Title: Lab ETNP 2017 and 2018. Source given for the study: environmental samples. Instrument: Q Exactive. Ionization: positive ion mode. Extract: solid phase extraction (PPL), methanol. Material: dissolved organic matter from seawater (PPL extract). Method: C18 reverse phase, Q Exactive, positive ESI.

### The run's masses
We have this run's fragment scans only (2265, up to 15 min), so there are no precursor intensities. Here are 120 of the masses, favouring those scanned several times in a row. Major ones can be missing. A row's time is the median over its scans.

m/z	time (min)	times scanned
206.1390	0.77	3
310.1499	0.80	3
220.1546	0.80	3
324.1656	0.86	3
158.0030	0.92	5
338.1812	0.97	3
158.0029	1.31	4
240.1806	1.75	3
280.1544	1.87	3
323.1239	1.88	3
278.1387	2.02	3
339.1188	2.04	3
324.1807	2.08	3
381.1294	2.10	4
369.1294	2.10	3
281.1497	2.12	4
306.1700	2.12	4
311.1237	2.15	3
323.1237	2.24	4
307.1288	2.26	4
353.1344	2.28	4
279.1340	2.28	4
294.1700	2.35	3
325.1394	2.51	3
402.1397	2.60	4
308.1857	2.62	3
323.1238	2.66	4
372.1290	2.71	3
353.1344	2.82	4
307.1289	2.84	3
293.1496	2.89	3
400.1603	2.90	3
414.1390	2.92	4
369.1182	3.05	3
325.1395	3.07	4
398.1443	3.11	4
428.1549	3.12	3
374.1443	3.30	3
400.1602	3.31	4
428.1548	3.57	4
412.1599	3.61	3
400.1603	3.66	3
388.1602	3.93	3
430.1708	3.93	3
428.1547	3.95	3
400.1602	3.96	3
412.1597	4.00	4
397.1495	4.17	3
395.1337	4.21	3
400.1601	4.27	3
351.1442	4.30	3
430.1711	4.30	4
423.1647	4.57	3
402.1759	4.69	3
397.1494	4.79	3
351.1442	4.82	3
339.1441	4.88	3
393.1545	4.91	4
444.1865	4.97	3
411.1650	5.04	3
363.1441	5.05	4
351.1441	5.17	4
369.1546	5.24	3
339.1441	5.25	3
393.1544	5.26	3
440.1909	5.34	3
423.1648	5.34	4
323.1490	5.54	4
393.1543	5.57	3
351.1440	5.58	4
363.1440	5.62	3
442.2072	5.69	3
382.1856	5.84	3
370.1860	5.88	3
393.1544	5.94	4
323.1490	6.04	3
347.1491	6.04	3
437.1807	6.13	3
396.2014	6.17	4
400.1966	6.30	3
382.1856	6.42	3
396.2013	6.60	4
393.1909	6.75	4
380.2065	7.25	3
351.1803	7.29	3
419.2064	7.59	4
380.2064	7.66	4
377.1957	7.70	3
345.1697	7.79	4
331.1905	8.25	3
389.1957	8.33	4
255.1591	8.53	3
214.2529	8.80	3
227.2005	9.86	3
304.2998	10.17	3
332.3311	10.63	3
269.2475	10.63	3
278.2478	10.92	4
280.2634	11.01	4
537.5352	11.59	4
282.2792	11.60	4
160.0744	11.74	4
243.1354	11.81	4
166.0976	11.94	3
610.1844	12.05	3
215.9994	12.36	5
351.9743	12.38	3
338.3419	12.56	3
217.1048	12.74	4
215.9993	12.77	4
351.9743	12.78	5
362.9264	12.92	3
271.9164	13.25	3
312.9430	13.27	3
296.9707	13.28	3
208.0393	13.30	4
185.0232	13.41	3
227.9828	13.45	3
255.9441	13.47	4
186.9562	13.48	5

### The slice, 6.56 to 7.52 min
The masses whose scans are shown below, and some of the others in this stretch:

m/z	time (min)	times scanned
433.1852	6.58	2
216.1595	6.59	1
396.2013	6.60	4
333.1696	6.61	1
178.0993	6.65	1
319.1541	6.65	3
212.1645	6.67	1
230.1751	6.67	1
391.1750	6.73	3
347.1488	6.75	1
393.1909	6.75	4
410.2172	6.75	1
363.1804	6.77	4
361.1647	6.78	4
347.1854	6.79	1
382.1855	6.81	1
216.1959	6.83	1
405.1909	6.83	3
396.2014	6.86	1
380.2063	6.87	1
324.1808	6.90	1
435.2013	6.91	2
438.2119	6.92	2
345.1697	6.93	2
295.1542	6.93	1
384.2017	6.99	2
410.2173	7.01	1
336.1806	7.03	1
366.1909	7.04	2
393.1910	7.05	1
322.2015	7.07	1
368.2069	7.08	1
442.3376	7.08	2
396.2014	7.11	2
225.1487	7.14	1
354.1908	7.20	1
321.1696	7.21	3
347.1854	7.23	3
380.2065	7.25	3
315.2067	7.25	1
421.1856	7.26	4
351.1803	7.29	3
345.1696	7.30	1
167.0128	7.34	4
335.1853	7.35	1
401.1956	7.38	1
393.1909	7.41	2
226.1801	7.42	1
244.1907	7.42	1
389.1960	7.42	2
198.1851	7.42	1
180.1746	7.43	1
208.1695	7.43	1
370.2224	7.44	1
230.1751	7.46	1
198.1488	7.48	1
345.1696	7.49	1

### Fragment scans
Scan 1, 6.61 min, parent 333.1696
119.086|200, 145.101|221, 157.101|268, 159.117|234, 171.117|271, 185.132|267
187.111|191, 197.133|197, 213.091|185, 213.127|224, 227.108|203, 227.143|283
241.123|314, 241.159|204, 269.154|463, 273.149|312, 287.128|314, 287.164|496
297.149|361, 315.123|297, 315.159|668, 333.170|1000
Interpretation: Ion formula C19H25O5+; adduct and structure open.
Peaks:
  119.086 = C9H11+
  145.101 = C11H13+
  157.101 = C12H13+
  159.117 = C12H15+
  171.117 = C13H15+
  185.132 = C14H17+
  187.111 = C13H15O+
  197.133 = C15H17+
  213.091 = C14H13O2+
  213.127 = C15H17O+
  227.143 = C16H19O+
  241.123 = C16H17O2+ loss of C3H8O3
  241.159 = C17H21O+ loss of C2H4O4
  269.154 = C18H21O2+ loss of CH2O2 + H2O
  273.149 = C17H21O3+ loss of C2H4O2
  287.128 = C17H19O4+ loss of C2H6O
  287.164 = C18H23O3+ loss of CH2O2
  297.149 = C19H21O3+ loss of 2 H2O
  315.159 = C19H23O4+ loss of H2O
  333.170 = C19H25O5+ precursor

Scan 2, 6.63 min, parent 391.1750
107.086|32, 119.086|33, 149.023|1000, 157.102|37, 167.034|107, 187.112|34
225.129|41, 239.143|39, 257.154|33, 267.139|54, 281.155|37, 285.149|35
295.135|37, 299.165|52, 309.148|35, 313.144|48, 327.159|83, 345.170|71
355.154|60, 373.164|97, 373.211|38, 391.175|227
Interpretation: Likely formula C21H26O7 ([M+H]+, ion C21H27O7+).
Possible structures for C21H26O7 [M+H]+ (probability):
  Salvinorin B, COC(=O)C1CC(O)C(=O)C2C1(C)CCC1C(=O)OC(c3ccoc3)CC12C: 0.24
  C=C1CC23CC1(O)CCC2C12C=COC(O1)C(C)(C(=O)OC)C2C3C(=O)OC: 0.10
  CCOC(=O)C1CC(O)CC2C1C1CC3(OC(c4ccoc4)CC23C)C(=O)O1: 0.06
  none of these: 0.60
Peaks:
  149.023 = C8H5O3+
  167.034 = C8H7O4+
  267.139 = C18H19O2+
  299.165 = C19H23O3+ loss of C2H4O4
  313.144 = C19H21O4+ loss of C2H6O3
  327.159 = C20H23O4+ loss of CH2O2 + H2O
  345.170 = C20H25O5+ loss of CH2O2
  355.154 = C21H23O5+ loss of 2 H2O
  391.175 = C21H27O7+ precursor

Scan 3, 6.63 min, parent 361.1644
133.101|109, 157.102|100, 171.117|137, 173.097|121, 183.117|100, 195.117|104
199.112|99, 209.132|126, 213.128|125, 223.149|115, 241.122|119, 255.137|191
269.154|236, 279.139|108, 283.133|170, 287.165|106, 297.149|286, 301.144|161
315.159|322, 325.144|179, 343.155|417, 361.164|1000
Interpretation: Ion formula C20H25O6+; adduct and structure open.
Peaks:
  133.101 = C10H13+
  157.102 = C12H13+
  171.117 = C13H15+
  173.097 = C12H13O+
  183.117 = C14H15+
  195.117 = C15H15+
  199.112 = C14H15O+
  209.132 = C16H17+
  213.128 = C15H17O+
  223.149 = C17H19+
  241.122 = C16H17O2+
  255.137 = C17H19O2+
  269.154 = C18H21O2+ loss of C2H4O4
  279.139 = C19H19O2+
  283.133 = C18H19O3+ loss of C2H6O3
  287.165 = C18H23O3+ loss of C2H2O3
  297.149 = C19H21O3+ loss of CH2O2 + H2O
  301.144 = C18H21O4+ loss of C2H4O2
  315.159 = C19H23O4+ loss of CH2O2
  325.144 = C20H21O4+ loss of 2 H2O
  343.155 = C20H23O5+ loss of H2O
  361.164 = C20H25O6+ precursor

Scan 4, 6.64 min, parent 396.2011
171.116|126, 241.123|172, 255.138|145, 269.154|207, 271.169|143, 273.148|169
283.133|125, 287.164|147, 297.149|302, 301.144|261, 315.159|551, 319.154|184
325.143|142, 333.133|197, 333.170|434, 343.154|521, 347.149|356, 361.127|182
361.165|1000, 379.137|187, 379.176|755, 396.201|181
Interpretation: Likely formula C20H26O7 ([M+NH4]+, ion C20H30NO7+).
Peaks:
  171.116 = C13H15+
  255.138 = C17H19O2+
  269.154 = C18H21O2+
  271.169 = C18H23O2+
  273.148 = C17H21O3+
  283.133 = C18H19O3+
  287.164 = C18H23O3+
  297.149 = C19H21O3+
  301.144 = C18H21O4+
  315.159 = C19H23O4+
  319.154 = C18H23O5+ loss of C2H7NO2
  333.133 = C18H21O6+
  333.170 = C19H25O5+ loss of CH5NO2
  343.154 = C20H23O5+ loss of 2 H2O + NH3
  347.149 = C19H23O6+
  361.165 = C20H25O6+ loss of H2O + NH3
  379.176 = C20H27O7+ loss of NH3
  396.201 = C20H30NO7+ precursor

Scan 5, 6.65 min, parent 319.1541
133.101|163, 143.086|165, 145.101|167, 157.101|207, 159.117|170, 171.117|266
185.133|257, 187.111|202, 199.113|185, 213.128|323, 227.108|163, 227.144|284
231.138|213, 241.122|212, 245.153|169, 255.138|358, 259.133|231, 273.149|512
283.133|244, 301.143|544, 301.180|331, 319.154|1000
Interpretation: Ion formula C18H23O5+; adduct and structure open.
Peaks:
  133.101 = C10H13+
  143.086 = C11H11+
  145.101 = C11H13+
  157.101 = C12H13+
  159.117 = C12H15+
  171.117 = C13H15+
  185.133 = C14H17+
  187.111 = C13H15O+
  199.113 = C14H15O+
  213.128 = C15H17O+
  227.108 = C15H15O2+ loss of C3H8O3
  227.144 = C16H19O+ loss of C2H4O4
  231.138 = C15H19O2+ loss of C3H4O3
  241.122 = C16H17O2+ loss of C2H6O3
  245.153 = C16H21O2+ loss of C2H2O3
  255.138 = C17H19O2+ loss of CH2O2 + H2O
  259.133 = C16H19O3+ loss of C2H4O2
  273.149 = C17H21O3+ loss of CH2O2
  283.133 = C18H19O3+ loss of 2 H2O
  301.143 = C18H21O4+ loss of H2O
  319.154 = C18H23O5+ precursor

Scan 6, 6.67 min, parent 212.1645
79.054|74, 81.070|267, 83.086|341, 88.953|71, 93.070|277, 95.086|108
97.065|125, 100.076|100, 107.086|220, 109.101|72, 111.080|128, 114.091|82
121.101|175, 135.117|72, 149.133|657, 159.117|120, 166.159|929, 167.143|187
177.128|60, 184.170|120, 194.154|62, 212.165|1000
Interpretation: Ion formula C12H22NO2+; adduct and structure open.
Peaks:
  79.054 = C6H7+
  81.070 = C6H9+
  83.086 = C6H11+
  93.070 = C7H9+
  95.086 = C7H11+
  97.065 = C6H9O+
  100.076 = C5H10NO+
  107.086 = C8H11+
  109.101 = C8H13+
  111.080 = C7H11O+
  114.091 = C6H12NO+ loss of C6H10O
  121.101 = C9H13+ loss of C3H9NO2
  135.117 = C10H15+ loss of C2H7NO2
  149.133 = C11H17+ loss of CH5NO2
  159.117 = C12H15+ loss of 2 H2O + NH3
  166.159 = C11H20N+ loss of CH2O2
  167.143 = C11H19O+ loss of CH3NO
  177.128 = C12H17O+ loss of H2O + NH3
  184.170 = C11H22NO+ loss of CO
  194.154 = C12H20NO+ loss of H2O
  212.165 = C12H22NO2+ precursor

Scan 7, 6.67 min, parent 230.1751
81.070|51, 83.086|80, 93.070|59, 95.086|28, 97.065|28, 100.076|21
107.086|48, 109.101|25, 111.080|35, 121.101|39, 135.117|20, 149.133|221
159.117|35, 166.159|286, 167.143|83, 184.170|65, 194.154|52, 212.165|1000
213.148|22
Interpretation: Likely formula C12H23NO3 ([M+H]+, ion C12H24NO3+). Likely class: Fatty Acyls.
Possible structures for C12H23NO3 [M+H]+ (probability):
  12-amino-12-oxododecanoic acid, NC(=O)CCCCCCCCCCC(=O)O (in silico): 0.21
  none of these: 0.79
Peaks:
  81.070 = C6H9+
  83.086 = C6H11+
  93.070 = C7H9+
  107.086 = C8H11+
  149.133 = C11H17+
  166.159 = C11H20N+ loss of CH2O2 + H2O
  167.143 = C11H19O+ loss of CH5NO2
  184.170 = C11H22NO+ loss of CH2O2
  194.154 = C12H20NO+ loss of 2 H2O
  212.165 = C12H22NO2+ loss of H2O

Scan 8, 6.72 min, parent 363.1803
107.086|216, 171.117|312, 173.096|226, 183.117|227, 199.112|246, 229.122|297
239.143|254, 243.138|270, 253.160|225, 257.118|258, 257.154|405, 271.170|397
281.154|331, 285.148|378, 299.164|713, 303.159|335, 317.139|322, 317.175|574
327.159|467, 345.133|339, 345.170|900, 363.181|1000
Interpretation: Ion formula C20H27O6+; adduct and structure open.
Peaks:
  107.086 = C8H11+
  171.117 = C13H15+
  173.096 = C12H13O+
  183.117 = C14H15+
  199.112 = C14H15O+
  229.122 = C15H17O2+
  239.143 = C17H19O+
  243.138 = C16H19O2+
  253.160 = C18H21O+
  257.118 = C16H17O3+
  257.154 = C17H21O2+
  271.170 = C18H23O2+ loss of C2H4O4
  281.154 = C19H21O2+
  285.148 = C18H21O3+ loss of C2H6O3
  299.164 = C19H23O3+ loss of CH2O2 + H2O
  303.159 = C18H23O4+ loss of C2H4O2
  317.139 = C18H21O5+ loss of C2H6O
  317.175 = C19H25O4+ loss of CH2O2
  327.159 = C20H23O4+ loss of 2 H2O
  345.170 = C20H25O5+ loss of H2O
  363.181 = C20H27O6+ precursor

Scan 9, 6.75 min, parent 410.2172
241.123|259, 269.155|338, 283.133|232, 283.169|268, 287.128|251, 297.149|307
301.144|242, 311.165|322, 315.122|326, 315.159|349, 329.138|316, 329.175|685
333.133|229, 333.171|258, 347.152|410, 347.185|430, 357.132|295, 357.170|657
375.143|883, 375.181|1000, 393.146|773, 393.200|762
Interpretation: Likely formula C21H28O7 ([M+NH4]+, ion C21H32NO7+).
Peaks:
  269.155 = C18H21O2+
  283.133 = C18H19O3+
  283.169 = C19H23O2+
  297.149 = C19H21O3+
  301.144 = C18H21O4+
  311.165 = C20H23O3+
  315.122 = C18H19O5+
  315.159 = C19H23O4+
  329.138 = C19H21O5+
  329.175 = C20H25O4+
  333.133 = C18H21O6+
  333.171 = C19H25O5+ loss of C2H7NO2
  347.185 = C20H27O5+ loss of CH5NO2
  357.170 = C21H25O5+ loss of 2 H2O + NH3
  375.181 = C21H27O6+ loss of H2O + NH3

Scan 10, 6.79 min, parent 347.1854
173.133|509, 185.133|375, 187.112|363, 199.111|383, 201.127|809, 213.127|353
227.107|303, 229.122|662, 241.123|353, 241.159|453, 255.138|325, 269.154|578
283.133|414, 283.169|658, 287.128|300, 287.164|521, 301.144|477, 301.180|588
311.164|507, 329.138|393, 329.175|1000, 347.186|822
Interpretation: Ion formula C20H27O5+; adduct and structure open.
Peaks:
  173.133 = C13H17+
  185.133 = C14H17+
  187.112 = C13H15O+
  199.111 = C14H15O+
  201.127 = C14H17O+
  213.127 = C15H17O+
  227.107 = C15H15O2+
  229.122 = C15H17O2+
  241.123 = C16H17O2+
  241.159 = C17H21O+
  255.138 = C17H19O2+ loss of C3H8O3
  269.154 = C18H21O2+ loss of C2H6O3
  283.133 = C18H19O3+
  283.169 = C19H23O2+ loss of CH2O2 + H2O
  287.128 = C17H19O4+ loss of C3H8O
  287.164 = C18H23O3+ loss of C2H4O2
  301.144 = C18H21O4+ loss of C2H6O
  301.180 = C19H25O3+ loss of CH2O2
  311.164 = C20H23O3+ loss of 2 H2O
  329.175 = C20H25O4+ loss of H2O
  347.186 = C20H27O5+ precursor

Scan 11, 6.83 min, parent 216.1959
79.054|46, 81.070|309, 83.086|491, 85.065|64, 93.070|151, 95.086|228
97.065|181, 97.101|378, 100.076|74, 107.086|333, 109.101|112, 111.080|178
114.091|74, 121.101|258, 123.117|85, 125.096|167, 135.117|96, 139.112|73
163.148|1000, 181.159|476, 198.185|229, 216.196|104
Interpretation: Ion formula C12H26NO2+; adduct and structure open.
Peaks:
  79.054 = C6H7+
  81.070 = C6H9+
  83.086 = C6H11+
  85.065 = C5H9O+
  93.070 = C7H9+
  95.086 = C7H11+
  97.065 = C6H9O+
  97.101 = C7H13+
  100.076 = C5H10NO+
  107.086 = C8H11+
  109.101 = C8H13+
  111.080 = C7H11O+
  114.091 = C6H12NO+
  121.101 = C9H13+
  123.117 = C9H15+
  135.117 = C10H15+
  139.112 = C9H15O+
  163.148 = C12H19+ loss of 2 H2O + NH3
  181.159 = C12H21O+ loss of H2O + NH3
  198.185 = C12H24NO+ loss of H2O
  216.196 = C12H26NO2+ precursor

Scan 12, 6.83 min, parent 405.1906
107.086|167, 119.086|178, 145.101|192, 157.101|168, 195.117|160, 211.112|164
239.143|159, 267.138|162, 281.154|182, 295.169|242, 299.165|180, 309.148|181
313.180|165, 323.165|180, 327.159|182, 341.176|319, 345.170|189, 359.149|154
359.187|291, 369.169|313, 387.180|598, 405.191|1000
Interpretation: Likely formula C22H28O7 ([M+H]+, ion C22H29O7+).
Peaks:
  107.086 = C8H11+
  119.086 = C9H11+
  145.101 = C11H13+
  157.101 = C12H13+
  195.117 = C15H15+
  211.112 = C15H15O+
  239.143 = C17H19O+
  267.138 = C18H19O2+
  281.154 = C19H21O2+
  295.169 = C20H23O2+
  299.165 = C19H23O3+
  309.148 = C20H21O3+
  313.180 = C20H25O3+ loss of C2H4O4
  323.165 = C21H23O3+
  327.159 = C20H23O4+ loss of C2H6O3
  341.176 = C21H25O4+ loss of CH2O2 + H2O
  345.170 = C20H25O5+ loss of C2H4O2
  359.149 = C20H23O6+ loss of C2H6O
  359.187 = C21H27O5+ loss of CH2O2
  369.169 = C22H25O5+ loss of 2 H2O
  387.180 = C22H27O6+ loss of H2O
  405.191 = C22H29O7+ precursor

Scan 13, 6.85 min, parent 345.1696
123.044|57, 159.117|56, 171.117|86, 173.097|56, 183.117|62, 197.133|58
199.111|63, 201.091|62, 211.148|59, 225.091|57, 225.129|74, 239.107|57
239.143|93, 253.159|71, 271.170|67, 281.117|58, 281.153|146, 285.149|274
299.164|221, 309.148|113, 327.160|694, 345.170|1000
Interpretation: Ion formula C20H25O5+; adduct and structure open.
Peaks:
  123.044 = C7H7O2+
  159.117 = C12H15+
  171.117 = C13H15+
  173.097 = C12H13O+
  183.117 = C14H15+
  197.133 = C15H17+
  199.111 = C14H15O+
  201.091 = C13H13O2+
  211.148 = C16H19+
  225.091 = C15H13O2+
  239.107 = C16H15O2+
  239.143 = C17H19O+
  253.159 = C18H21O+ loss of C2H4O4
  271.170 = C18H23O2+ loss of C2H2O3
  281.117 = C18H17O3+
  281.153 = C19H21O2+ loss of CH2O2 + H2O
  285.149 = C18H21O3+ loss of C2H4O2
  299.164 = C19H23O3+ loss of CH2O2
  309.148 = C20H21O3+ loss of 2 H2O
  327.160 = C20H23O4+ loss of H2O
  345.170 = C20H25O5+ precursor

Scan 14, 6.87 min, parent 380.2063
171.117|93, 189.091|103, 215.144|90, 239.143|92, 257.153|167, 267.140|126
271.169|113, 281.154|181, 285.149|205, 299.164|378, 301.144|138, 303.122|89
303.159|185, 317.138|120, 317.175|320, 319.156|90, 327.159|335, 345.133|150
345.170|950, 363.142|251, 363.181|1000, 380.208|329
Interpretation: Likely formula C20H26O6 ([M+NH4]+, ion C20H30NO6+).
Peaks:
  171.117 = C13H15+
  189.091 = C12H13O2+
  215.144 = C15H19O+
  239.143 = C17H19O+
  257.153 = C17H21O2+
  271.169 = C18H23O2+
  281.154 = C19H21O2+
  285.149 = C18H21O3+
  299.164 = C19H23O3+
  301.144 = C18H21O4+
  303.122 = C17H19O5+
  303.159 = C18H23O4+ loss of C2H7NO2
  317.138 = C18H21O5+
  317.175 = C19H25O4+ loss of CH5NO2
  327.159 = C20H23O4+ loss of 2 H2O + NH3
  345.170 = C20H25O5+ loss of H2O + NH3
  363.181 = C20H27O6+ loss of NH3
  380.208 = C20H30NO6+ precursor

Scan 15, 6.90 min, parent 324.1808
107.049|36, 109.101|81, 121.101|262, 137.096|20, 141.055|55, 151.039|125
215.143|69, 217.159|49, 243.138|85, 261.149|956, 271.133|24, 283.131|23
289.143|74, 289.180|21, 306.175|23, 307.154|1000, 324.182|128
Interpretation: Ion formula C17H26NO5+; adduct and structure open.
Peaks:
  109.101 = C8H13+
  121.101 = C9H13+
  141.055 = C7H9O3+
  151.039 = C8H7O3+
  215.143 = C15H19O+
  217.159 = C15H21O+
  243.138 = C16H19O2+
  261.149 = C16H21O3+ loss of CH5NO2
  289.143 = C17H21O4+ loss of H2O + NH3
  307.154 = C17H23O5+ loss of NH3
  324.182 = C17H26NO5+ precursor

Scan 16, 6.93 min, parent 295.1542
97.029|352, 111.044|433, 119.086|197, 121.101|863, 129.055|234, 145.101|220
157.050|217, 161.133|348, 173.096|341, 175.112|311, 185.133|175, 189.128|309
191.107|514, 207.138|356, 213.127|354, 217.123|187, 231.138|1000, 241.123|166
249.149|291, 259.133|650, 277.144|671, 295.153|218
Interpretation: Likely formula C16H22O5 ([M+H]+, ion C16H23O5+).
Peaks:
  97.029 = C5H5O2+
  111.044 = C6H7O2+
  119.086 = C9H11+
  121.101 = C9H13+
  129.055 = C6H9O3+
  145.101 = C11H13+
  157.050 = C7H9O4+
  161.133 = C12H17+
  173.096 = C12H13O+
  175.112 = C12H15O+
  185.133 = C14H17+
  189.128 = C13H17O+
  191.107 = C12H15O2+
  207.138 = C13H19O2+ loss of C3H4O3
  213.127 = C15H17O+
  217.123 = C14H17O2+ loss of C2H6O3
  231.138 = C15H19O2+ loss of CH2O2 + H2O
  241.123 = C16H17O2+ loss of 3 H2O
  249.149 = C15H21O3+ loss of CH2O2
  259.133 = C16H19O3+ loss of 2 H2O
  277.144 = C16H21O4+ loss of H2O
  295.153 = C16H23O5+ precursor

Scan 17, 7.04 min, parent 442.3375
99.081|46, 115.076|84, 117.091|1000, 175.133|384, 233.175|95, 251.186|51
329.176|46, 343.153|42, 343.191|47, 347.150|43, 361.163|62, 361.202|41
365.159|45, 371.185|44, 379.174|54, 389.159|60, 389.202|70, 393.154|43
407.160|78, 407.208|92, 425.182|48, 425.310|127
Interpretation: Ion formula C21H48NO8+; adduct and structure open. This ion alone may not settle the call.
Peaks:
  99.081 = C6H11O+
  115.076 = C6H11O2+
  117.091 = C6H13O2+
  175.133 = C9H19O3+
  233.175 = C12H25O4+
  251.186 = C12H27O5+
  425.310 = C21H45O8+ loss of NH3

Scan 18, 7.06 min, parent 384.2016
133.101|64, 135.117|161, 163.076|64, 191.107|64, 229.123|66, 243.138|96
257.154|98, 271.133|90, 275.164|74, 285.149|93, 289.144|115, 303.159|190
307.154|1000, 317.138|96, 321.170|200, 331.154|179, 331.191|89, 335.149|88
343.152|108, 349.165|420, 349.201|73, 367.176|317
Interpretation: Likely formula C19H26O7 ([M+NH4]+, ion C19H30NO7+).
Peaks:
  133.101 = C10H13+
  135.117 = C10H15+
  163.076 = C10H11O2+
  191.107 = C12H15O2+
  243.138 = C16H19O2+
  257.154 = C17H21O2+
  271.133 = C17H19O3+
  275.164 = C17H23O3+
  285.149 = C18H21O3+
  289.144 = C17H21O4+
  303.159 = C18H23O4+
  307.154 = C17H23O5+ loss of C2H7NO2
  321.170 = C18H25O5+ loss of CH5NO2
  331.154 = C19H23O5+ loss of 2 H2O + NH3
  335.149 = C18H23O6+
  349.165 = C19H25O6+ loss of H2O + NH3
  367.176 = C19H27O7+ loss of NH3

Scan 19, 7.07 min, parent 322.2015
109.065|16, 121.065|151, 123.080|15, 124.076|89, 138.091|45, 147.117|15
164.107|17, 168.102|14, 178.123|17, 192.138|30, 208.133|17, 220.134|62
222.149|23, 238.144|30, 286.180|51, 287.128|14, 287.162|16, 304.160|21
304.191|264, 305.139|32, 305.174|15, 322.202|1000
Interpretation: Ion formula C18H28NO4+; adduct and structure open.
Peaks:
  109.065 = C7H9O+
  121.065 = C8H9O+
  123.080 = C8H11O+
  124.076 = C7H10NO+
  138.091 = C8H12NO+
  147.117 = C11H15+
  164.107 = C10H14NO+
  168.102 = C9H14NO2+
  178.123 = C11H16NO+
  192.138 = C12H18NO+
  208.133 = C12H18NO2+
  220.134 = C13H18NO2+
  222.149 = C13H20NO2+
  238.144 = C13H20NO3+ loss of C5H8O
  286.180 = C18H24NO2+ loss of 2 H2O
  304.191 = C18H26NO3+ loss of H2O
  305.174 = C18H25O4+ loss of NH3
  322.202 = C18H28NO4+ precursor

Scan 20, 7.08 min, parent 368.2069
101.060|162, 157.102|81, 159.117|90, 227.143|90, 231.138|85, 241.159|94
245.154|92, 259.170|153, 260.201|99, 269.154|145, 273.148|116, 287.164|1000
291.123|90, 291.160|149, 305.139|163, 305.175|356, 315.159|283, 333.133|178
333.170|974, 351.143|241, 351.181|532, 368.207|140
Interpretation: Likely formula C19H26O6 ([M+NH4]+, ion C19H30NO6+).
Peaks:
  101.060 = C5H9O2+
  157.102 = C12H13+
  159.117 = C12H15+
  227.143 = C16H19O+
  231.138 = C15H19O2+
  241.159 = C17H21O+
  245.154 = C16H21O2+
  259.170 = C17H23O2+
  260.201 = C17H26NO+
  269.154 = C18H21O2+
  273.148 = C17H21O3+
  287.164 = C18H23O3+
  291.123 = C16H19O5+
  291.160 = C17H23O4+ loss of C2H7NO2
  305.139 = C17H21O5+
  305.175 = C18H25O4+ loss of CH5NO2
  315.159 = C19H23O4+ loss of 2 H2O + NH3
  333.170 = C19H25O5+ loss of H2O + NH3
  351.181 = C19H27O6+ loss of NH3
  368.207 = C19H30NO6+ precursor

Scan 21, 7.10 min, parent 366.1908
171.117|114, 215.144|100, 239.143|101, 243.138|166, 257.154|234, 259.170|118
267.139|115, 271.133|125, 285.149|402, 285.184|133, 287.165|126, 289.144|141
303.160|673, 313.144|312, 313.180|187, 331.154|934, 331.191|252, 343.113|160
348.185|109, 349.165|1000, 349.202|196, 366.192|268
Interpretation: Likely formula C19H24O6 ([M+NH4]+, ion C19H28NO6+).
Peaks:
  171.117 = C13H15+
  215.144 = C15H19O+
  239.143 = C17H19O+
  243.138 = C16H19O2+
  257.154 = C17H21O2+
  259.170 = C17H23O2+
  267.139 = C18H19O2+
  271.133 = C17H19O3+
  285.149 = C18H21O3+
  287.165 = C18H23O3+ loss of CH5NO3
  289.144 = C17H21O4+ loss of C2H7NO2
  303.160 = C18H23O4+ loss of CH5NO2
  313.144 = C19H21O4+ loss of 2 H2O + NH3
  331.154 = C19H23O5+ loss of H2O + NH3
  349.165 = C19H25O6+ loss of NH3
  366.192 = C19H28NO6+ precursor

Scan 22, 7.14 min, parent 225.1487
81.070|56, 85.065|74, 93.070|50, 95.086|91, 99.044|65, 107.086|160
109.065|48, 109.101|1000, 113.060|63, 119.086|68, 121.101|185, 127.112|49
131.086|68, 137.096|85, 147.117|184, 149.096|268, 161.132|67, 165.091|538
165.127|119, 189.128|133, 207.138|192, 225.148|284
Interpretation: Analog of 7-methylidene-10-oxo-4-propan-2-ylundec-5-enoic acid (C=C(C=CC(CCC(=O)O)C(C)C)CCC(C)=O); mass difference -28.0313, -C2H4. Likely C13H20O3, observed as [M+H]+. The scaffold is a hypothesis.
Peaks:
  81.070 = C6H9+
  85.065 = C5H9O+
  93.070 = C7H9+
  95.086 = C7H11+
  99.044 = C5H7O2+
  107.086 = C8H11+
  109.065 = C7H9O+
  109.101 = C8H13+
  113.060 = C6H9O2+
  119.086 = C9H11+
  121.101 = C9H13+
  127.112 = C8H15O+ loss of C5H6O2
  131.086 = C10H11+
  137.096 = C9H13O+ loss of C4H8O2
  147.117 = C11H15+ loss of C2H6O3
  149.096 = C10H13O+ loss of C3H8O2
  161.132 = C12H17+ loss of CH2O2 + H2O
  165.091 = C10H13O2+ loss of C3H8O
  165.127 = C11H17O+ loss of C2H4O2
  189.128 = C13H17O+ loss of 2 H2O
  207.138 = C13H19O2+ loss of H2O
  225.148 = C13H21O3+ precursor

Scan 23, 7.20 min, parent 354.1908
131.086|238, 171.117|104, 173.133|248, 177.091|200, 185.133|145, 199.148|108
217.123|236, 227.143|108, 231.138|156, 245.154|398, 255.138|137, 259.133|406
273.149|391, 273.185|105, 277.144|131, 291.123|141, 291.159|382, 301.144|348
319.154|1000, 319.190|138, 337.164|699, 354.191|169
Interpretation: Likely formula C18H24O6 ([M+NH4]+, ion C18H28NO6+).
Peaks:
  131.086 = C10H11+
  171.117 = C13H15+
  173.133 = C13H17+
  177.091 = C11H13O2+
  185.133 = C14H17+
  199.148 = C15H19+
  217.123 = C14H17O2+
  227.143 = C16H19O+
  231.138 = C15H19O2+
  245.154 = C16H21O2+
  255.138 = C17H19O2+
  259.133 = C16H19O3+
  273.149 = C17H21O3+
  277.144 = C16H21O4+ loss of C2H7NO2
  291.123 = C16H19O5+
  291.159 = C17H23O4+ loss of CH5NO2
  301.144 = C18H21O4+ loss of 2 H2O + NH3
  319.154 = C18H23O5+ loss of H2O + NH3
  337.164 = C18H25O6+ loss of NH3
  354.191 = C18H28NO6+ precursor

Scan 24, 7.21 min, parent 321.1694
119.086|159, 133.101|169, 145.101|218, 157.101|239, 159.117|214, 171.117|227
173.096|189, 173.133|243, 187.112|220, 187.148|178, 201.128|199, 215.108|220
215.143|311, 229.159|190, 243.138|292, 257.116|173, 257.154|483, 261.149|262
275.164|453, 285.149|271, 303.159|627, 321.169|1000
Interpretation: Likely formula C18H24O5 ([M+H]+, ion C18H25O5+).
Peaks:
  119.086 = C9H11+
  133.101 = C10H13+
  145.101 = C11H13+
  157.101 = C12H13+
  159.117 = C12H15+
  171.117 = C13H15+
  173.096 = C12H13O+
  173.133 = C13H17+
  187.112 = C13H15O+
  187.148 = C14H19+
  201.128 = C14H17O+
  215.108 = C14H15O2+
  215.143 = C15H19O+
  229.159 = C16H21O+ loss of C2H4O4
  243.138 = C16H19O2+ loss of C2H6O3
  257.116 = C16H17O3+
  257.154 = C17H21O2+ loss of CH2O2 + H2O
  261.149 = C16H21O3+ loss of C2H4O2
  275.164 = C17H23O3+ loss of CH2O2
  285.149 = C18H21O3+ loss of 2 H2O
  303.159 = C18H23O4+ loss of H2O
  321.169 = C18H25O5+ precursor

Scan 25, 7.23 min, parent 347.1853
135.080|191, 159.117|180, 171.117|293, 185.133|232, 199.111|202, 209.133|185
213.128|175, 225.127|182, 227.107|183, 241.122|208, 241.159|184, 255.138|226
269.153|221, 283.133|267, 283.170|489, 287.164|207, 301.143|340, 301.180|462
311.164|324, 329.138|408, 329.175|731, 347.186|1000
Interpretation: Ion formula C20H27O5+; adduct and structure open.
Peaks:
  135.080 = C9H11O+
  159.117 = C12H15+
  171.117 = C13H15+
  185.133 = C14H17+
  199.111 = C14H15O+
  209.133 = C16H17+
  213.128 = C15H17O+
  225.127 = C16H17O+
  227.107 = C15H15O2+
  241.122 = C16H17O2+
  241.159 = C17H21O+
  255.138 = C17H19O2+ loss of C3H8O3
  269.153 = C18H21O2+ loss of C2H6O3
  283.133 = C18H19O3+
  283.170 = C19H23O2+ loss of CH2O2 + H2O
  287.164 = C18H23O3+ loss of C2H4O2
  301.143 = C18H21O4+ loss of C2H6O
  301.180 = C19H25O3+ loss of CH2O2
  311.164 = C20H23O3+ loss of 2 H2O
  329.175 = C20H25O4+ loss of H2O
  347.186 = C20H27O5+ precursor

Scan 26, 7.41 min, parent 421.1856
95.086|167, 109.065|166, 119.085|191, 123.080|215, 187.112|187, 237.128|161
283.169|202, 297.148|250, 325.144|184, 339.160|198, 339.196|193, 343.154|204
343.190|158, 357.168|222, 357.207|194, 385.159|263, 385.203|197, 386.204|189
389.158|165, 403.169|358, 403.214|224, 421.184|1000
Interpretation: Likely formula C22H28O8 ([M+H]+, ion C22H29O8+).
Peaks:
  95.086 = C7H11+
  109.065 = C7H9O+
  119.085 = C9H11+
  123.080 = C8H11O+
  187.112 = C13H15O+
  237.128 = C17H17O+
  283.169 = C19H23O2+
  297.148 = C19H21O3+
  325.144 = C20H21O4+
  339.160 = C21H23O4+
  343.154 = C20H23O5+ loss of C2H6O3
  343.190 = C21H27O4+ loss of CH2O4
  421.184 = C22H29O8+ precursor

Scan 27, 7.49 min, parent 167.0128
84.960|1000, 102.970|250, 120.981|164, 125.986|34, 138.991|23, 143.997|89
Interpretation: Likely inorganic or metal-containing ion.

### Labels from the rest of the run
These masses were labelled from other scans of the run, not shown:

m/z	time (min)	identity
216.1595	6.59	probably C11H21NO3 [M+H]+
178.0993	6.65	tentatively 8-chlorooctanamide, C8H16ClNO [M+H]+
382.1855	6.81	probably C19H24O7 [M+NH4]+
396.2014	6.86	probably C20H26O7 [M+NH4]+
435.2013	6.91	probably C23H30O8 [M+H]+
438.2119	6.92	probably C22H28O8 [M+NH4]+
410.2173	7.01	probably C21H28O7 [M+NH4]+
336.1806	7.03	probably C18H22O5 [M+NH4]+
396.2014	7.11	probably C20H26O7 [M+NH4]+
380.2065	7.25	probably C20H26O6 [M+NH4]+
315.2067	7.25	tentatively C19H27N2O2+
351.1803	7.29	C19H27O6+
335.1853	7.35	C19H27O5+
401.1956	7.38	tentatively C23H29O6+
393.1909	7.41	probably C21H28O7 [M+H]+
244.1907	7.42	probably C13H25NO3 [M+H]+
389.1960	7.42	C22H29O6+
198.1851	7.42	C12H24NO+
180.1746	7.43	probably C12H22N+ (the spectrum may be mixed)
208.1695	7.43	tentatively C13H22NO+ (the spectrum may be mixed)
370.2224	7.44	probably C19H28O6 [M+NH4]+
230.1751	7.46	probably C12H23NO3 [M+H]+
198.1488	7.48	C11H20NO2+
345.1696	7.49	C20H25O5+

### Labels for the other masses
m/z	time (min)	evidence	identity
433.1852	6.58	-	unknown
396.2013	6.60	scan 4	probably C20H26O7 [M+NH4]+
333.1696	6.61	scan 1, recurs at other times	C19H25O5+ (perhaps background, or a peak's tail)
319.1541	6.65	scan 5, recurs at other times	C18H23O5+ (perhaps background, or a peak's tail)
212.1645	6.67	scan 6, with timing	probably [M+H-H2O]+ of the molecule that gives 230.1751 (C12H23NO3)
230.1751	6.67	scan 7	probably C12H23NO3 [M+H]+
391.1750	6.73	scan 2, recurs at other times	probably C21H26O7 [M+H]+ (perhaps background, or a peak's tail)
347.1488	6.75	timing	probably [M+H-H2O]+ of the molecule that gives 382.1855 (C19H24O7)
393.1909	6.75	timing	probably [M+H]+ of the molecule that gives 410.2172 (C21H28O7)
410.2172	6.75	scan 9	probably C21H28O7 [M+NH4]+
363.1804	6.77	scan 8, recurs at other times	C20H27O6+ (perhaps background, or a peak's tail)
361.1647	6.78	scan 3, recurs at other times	C20H25O6+ (perhaps background, or a peak's tail)
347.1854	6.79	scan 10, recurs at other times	C20H27O5+ (perhaps background, or a peak's tail)
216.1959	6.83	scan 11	C12H26NO2+
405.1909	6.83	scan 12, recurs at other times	probably C22H28O7 [M+H]+ (perhaps background, or a peak's tail)
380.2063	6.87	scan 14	probably C20H26O6 [M+NH4]+
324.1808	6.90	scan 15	C17H26NO5+
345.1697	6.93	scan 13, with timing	probably [M+H-H2O]+ of the molecule that gives 380.2063 (C20H26O6)
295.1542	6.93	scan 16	probably C16H22O5 [M+H]+
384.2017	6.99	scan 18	probably C19H26O7 [M+NH4]+
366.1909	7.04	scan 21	probably C19H24O6 [M+NH4]+
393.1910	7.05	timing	probably [M+H]+ of the molecule that gives 410.2173 (C21H28O7)
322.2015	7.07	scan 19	C18H28NO4+
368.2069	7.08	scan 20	probably C19H26O6 [M+NH4]+
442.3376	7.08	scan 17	probably C21H48NO8+
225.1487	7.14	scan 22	probably C13H20O3 [M+H]+
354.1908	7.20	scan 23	probably C18H24O6 [M+NH4]+
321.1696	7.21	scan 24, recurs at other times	probably C18H24O5 [M+H]+ (perhaps background, or a peak's tail)
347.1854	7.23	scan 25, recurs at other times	C20H27O5+ (perhaps background, or a peak's tail)
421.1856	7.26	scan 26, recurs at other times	probably C22H28O8 [M+H]+ (perhaps background, or a peak's tail)
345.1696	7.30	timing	probably [M+H-H2O]+ of the molecule that gives 380.2065 (C20H26O6)
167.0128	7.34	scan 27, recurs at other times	probably an inorganic or metal-containing ion (perhaps background, or a peak's tail)
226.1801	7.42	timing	probably [M+H-H2O]+ of the molecule that gives 244.1907 (C13H25NO3)

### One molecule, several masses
- At 6.67 min, 2 masses probably come from one molecule, C12H23NO3: 230.1751 [M+H]+ and 212.1645 [M+H-H2O]+.
- At 6.75 min, 2 masses probably come from one molecule, C21H28O7: 410.2172 [M+NH4]+ and 393.1909 [M+H]+.
- At 6.81 min, 2 masses probably come from one molecule, C19H24O7: 382.1855 [M+NH4]+ and 347.1488 [M+H-H2O]+.
- At 6.87 min, 2 masses probably come from one molecule, C20H26O6: 380.2063 [M+NH4]+ and 345.1697 [M+H-H2O]+.
- At 7.01 min, 2 masses probably come from one molecule, C21H28O7: 410.2173 [M+NH4]+ and 393.1910 [M+H]+.
- At 7.25 min, 2 masses probably come from one molecule, C20H26O6: 380.2065 [M+NH4]+ and 345.1696 [M+H-H2O]+.
- At 7.42 min, 2 masses probably come from one molecule, C13H25NO3: 244.1907 [M+H]+ and 226.1801 [M+H-H2O]+.